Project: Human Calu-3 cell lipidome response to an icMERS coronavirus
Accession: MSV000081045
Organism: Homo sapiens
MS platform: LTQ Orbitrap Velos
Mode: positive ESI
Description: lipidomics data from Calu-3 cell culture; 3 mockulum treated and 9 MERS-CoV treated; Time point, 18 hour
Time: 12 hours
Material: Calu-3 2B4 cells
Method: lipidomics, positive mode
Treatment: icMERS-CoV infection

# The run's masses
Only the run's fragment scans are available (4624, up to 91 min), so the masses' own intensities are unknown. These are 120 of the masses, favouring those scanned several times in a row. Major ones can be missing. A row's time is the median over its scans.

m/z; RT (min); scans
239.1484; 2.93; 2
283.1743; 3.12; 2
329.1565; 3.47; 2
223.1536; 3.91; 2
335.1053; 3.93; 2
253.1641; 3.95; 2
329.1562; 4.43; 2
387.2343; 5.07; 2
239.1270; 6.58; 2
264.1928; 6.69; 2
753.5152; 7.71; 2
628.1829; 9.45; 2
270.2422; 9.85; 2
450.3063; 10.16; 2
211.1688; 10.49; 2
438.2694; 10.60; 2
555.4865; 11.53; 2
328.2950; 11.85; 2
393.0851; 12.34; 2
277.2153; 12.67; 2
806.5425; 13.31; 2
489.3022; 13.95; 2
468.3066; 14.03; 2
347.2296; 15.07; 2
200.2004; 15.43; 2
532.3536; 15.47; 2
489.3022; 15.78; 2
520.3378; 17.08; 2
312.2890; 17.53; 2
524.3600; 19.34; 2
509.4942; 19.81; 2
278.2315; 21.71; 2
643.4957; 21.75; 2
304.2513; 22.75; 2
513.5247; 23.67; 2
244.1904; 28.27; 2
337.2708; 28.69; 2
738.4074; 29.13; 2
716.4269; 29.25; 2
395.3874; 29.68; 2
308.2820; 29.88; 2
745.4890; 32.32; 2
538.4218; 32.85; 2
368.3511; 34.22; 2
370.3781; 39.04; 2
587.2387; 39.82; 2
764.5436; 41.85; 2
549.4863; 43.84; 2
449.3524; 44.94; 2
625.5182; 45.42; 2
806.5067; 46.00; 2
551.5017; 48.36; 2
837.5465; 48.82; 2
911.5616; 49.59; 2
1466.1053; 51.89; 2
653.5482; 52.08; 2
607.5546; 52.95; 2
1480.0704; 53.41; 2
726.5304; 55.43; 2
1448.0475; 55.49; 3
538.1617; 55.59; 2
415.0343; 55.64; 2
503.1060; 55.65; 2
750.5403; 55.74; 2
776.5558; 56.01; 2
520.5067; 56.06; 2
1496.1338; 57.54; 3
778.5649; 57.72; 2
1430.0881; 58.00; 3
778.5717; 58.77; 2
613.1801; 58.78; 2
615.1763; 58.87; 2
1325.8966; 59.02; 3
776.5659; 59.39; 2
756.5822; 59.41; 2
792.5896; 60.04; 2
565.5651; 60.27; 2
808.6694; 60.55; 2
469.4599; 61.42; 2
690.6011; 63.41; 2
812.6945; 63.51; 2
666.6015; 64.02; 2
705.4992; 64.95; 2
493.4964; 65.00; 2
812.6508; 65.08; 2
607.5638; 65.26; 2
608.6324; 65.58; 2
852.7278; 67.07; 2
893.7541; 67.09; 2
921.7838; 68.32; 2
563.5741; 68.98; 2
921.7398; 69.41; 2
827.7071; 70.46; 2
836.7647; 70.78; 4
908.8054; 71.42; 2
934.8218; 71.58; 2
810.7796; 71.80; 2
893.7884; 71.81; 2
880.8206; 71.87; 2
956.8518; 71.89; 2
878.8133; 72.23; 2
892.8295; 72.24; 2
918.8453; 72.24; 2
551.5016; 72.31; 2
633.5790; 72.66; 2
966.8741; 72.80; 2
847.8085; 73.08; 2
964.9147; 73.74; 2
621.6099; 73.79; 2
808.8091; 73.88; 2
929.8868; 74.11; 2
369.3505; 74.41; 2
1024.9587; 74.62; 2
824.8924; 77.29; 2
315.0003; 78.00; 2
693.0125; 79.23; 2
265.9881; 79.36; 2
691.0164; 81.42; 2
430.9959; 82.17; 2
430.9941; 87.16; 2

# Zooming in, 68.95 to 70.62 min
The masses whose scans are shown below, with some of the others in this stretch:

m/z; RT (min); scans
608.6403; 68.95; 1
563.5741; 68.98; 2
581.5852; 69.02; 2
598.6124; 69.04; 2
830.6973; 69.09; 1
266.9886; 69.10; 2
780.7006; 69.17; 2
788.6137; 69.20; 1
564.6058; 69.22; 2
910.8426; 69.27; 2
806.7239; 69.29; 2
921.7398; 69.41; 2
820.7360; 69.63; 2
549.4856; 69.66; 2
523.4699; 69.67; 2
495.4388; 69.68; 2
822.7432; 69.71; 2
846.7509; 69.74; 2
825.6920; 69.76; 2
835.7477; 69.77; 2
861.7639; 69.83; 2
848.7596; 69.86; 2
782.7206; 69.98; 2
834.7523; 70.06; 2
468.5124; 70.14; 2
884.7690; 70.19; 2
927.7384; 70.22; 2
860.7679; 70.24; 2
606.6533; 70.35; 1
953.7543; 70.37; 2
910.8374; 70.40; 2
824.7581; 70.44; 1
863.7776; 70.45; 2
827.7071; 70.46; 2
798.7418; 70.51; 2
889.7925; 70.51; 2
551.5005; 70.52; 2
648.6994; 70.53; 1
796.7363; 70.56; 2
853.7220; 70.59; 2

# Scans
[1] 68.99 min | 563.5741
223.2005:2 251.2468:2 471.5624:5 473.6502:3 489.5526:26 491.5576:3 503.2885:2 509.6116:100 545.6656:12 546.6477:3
Likely inorganic or metal-containing ion. A better scan would help confirm this. Estimated probability 0.78.

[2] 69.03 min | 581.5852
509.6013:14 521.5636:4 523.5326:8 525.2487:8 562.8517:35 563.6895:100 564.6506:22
Likely inorganic or metal-containing ion. Estimated probability 0.65.

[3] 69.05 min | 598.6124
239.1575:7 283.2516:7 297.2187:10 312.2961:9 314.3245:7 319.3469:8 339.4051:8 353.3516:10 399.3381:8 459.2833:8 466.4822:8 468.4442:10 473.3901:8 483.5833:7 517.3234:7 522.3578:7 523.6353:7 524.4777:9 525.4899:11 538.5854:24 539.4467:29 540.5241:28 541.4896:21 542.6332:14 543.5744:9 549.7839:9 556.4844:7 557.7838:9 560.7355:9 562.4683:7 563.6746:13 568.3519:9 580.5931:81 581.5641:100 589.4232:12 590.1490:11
Best ion formula, uncertain: C38H80NO3+. A better scan would help confirm this.

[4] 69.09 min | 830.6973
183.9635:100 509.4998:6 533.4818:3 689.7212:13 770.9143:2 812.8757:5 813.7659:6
Probably PC O-40:1, C48H96NO7P, as [M+H]+. A better scan would help confirm this. Estimated probability 0.79.

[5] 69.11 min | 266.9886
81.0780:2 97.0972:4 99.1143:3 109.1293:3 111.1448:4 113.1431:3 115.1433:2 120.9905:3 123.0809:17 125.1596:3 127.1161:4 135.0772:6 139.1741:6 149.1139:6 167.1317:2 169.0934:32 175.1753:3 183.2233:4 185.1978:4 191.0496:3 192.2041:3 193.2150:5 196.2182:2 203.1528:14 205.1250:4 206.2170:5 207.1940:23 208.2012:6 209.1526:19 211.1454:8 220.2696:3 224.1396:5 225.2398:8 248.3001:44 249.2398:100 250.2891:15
Likely inorganic or metal-containing ion. A better scan would help confirm this. Estimated probability 0.78.

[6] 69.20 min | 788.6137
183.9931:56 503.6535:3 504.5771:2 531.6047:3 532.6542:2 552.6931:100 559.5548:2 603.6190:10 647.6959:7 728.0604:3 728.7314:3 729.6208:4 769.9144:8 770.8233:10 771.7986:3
Best ion formula, uncertain: C44H87NO8P+.

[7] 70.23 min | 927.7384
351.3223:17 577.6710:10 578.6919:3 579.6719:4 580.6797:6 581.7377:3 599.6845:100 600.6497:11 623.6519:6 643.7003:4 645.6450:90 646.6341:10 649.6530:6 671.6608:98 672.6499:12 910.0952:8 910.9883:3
Composition C59H100NaO6+; not identified further. A better scan would help confirm this.

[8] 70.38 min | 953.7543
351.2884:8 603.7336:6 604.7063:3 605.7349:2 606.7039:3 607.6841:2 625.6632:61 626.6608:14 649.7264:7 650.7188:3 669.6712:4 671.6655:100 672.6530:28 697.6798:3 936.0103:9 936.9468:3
Best ion formula, uncertain: C61H102NaO6+.

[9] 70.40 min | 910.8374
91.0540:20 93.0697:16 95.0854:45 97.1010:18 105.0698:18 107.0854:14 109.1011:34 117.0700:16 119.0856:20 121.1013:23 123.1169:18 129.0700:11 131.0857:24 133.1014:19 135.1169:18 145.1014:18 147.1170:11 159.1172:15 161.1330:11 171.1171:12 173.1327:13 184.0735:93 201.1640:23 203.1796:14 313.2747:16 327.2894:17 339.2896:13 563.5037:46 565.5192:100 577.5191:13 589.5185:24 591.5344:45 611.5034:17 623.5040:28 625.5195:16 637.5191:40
Low-mass fragments fit 131.0857 C10H11+, 121.1013 C9H13+, 109.1011 C8H13+, 95.0854 C7H11+, 91.0540 C7H7+.

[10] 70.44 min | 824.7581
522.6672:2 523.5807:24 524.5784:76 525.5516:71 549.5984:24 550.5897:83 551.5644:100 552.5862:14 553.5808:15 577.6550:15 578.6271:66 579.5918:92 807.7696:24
Best ion formula, uncertain: C51H100NO6+. What was isolated is the M+2 isotope of that ion.

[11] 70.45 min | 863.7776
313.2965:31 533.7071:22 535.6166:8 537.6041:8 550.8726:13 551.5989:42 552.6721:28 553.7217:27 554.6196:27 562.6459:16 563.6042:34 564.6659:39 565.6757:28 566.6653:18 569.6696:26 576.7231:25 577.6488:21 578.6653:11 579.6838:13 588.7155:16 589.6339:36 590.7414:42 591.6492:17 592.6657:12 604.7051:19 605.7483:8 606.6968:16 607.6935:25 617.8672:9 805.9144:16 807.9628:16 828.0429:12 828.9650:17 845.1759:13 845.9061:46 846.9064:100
Best ion formula, uncertain: C53H103N2O6+. Another ion of the same compound would help confirm this.

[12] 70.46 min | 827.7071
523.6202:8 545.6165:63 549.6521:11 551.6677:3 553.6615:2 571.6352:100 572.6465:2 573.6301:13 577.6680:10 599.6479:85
Composition C51H96NaO6+; not identified further. A better scan would help confirm this.

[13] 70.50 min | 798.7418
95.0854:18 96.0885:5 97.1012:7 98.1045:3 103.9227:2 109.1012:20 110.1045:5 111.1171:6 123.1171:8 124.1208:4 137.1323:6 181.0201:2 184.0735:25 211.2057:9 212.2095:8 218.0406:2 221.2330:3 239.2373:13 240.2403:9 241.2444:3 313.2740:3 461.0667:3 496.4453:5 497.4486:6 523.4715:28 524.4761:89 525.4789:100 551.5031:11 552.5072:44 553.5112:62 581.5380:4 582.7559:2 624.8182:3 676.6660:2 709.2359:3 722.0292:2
Best ion formula, uncertain: C49H98NO6+. What was isolated is the M+2 isotope of that ion.

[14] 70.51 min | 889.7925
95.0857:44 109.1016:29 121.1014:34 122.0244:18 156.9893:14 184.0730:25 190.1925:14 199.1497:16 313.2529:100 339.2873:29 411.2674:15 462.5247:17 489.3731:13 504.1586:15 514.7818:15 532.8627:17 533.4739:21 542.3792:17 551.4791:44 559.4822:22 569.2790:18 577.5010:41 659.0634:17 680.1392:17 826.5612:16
Low-mass fragments fit 121.1014 C9H13+, 109.1016 C8H13+, 95.0857 C7H11+.

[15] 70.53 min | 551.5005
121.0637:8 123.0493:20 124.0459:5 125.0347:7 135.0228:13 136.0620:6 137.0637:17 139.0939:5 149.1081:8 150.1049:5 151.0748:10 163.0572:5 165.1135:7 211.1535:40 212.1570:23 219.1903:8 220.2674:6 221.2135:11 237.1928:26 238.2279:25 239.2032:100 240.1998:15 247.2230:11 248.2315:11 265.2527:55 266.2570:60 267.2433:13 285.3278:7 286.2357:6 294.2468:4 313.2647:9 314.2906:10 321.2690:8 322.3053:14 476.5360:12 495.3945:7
Best ion formula, uncertain: C35H67O4+.

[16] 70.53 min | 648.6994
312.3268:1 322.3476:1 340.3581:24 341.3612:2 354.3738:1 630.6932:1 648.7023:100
[M+H]+ of C44H89NO; a weak lead is N-docosyldocosanamide, CCCCCCCCCCCCCCCCCCCCCCNC(=O)CCCCCCCCCCCCCCCCCCCCC or something close to it. Estimated probability 0.51.

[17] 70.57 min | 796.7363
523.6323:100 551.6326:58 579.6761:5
Best ion formula, uncertain: C49H98NO6+. A better scan would help confirm this. Some main peaks are unassigned, so the spectrum may be mixed.

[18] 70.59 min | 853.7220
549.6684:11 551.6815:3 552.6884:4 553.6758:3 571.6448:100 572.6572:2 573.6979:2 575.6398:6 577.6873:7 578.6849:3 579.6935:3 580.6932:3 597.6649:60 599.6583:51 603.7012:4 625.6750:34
Composition C53H98NaO6+; not identified further. A better scan would help confirm this.

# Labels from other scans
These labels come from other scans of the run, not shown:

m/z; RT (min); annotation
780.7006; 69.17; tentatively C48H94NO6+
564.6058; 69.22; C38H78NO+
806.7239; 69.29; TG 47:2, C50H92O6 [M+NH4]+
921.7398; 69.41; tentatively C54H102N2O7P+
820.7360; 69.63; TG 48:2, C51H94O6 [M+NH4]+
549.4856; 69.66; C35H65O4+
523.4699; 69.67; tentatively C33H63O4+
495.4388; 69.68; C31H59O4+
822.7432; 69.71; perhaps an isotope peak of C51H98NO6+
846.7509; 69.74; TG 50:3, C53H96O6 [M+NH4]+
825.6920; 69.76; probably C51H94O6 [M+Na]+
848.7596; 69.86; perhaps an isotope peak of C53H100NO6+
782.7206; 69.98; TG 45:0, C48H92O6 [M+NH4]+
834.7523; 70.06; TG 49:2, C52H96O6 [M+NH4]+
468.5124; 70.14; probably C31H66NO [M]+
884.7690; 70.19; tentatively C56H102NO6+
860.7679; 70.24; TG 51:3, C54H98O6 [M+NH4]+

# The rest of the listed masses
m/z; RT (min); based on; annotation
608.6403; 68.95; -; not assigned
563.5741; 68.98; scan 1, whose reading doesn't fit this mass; not assigned
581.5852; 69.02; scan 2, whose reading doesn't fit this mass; not assigned
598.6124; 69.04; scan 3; tentatively C38H80NO3+
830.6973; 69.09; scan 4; likely PC O-40:1, C48H96NO7P [M+H]+
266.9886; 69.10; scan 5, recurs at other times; probably an inorganic or metal-containing ion (perhaps background, or a peak's tail)
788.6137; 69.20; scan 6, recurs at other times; tentatively C44H87NO8P+ (perhaps background, or a peak's tail)
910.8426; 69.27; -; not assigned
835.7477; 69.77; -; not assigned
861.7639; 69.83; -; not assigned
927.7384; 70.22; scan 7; probably C59H100NaO6+
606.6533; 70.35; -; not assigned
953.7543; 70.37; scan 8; tentatively C61H102NaO6+
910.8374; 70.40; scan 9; not assigned
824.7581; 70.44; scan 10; perhaps an isotope peak of C51H100NO6+
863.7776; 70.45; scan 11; tentatively C53H103N2O6+
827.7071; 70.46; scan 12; probably C51H96NaO6+
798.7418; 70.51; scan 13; perhaps an isotope peak of C49H98NO6+
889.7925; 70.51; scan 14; not assigned
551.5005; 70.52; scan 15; tentatively C35H67O4+
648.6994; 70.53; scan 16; tentatively N-docosyldocosanamide or an isomer, C44H89NO [M+H]+
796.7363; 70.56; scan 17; tentatively C49H98NO6+ (the spectrum may be mixed)
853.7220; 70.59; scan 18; probably C53H98NaO6+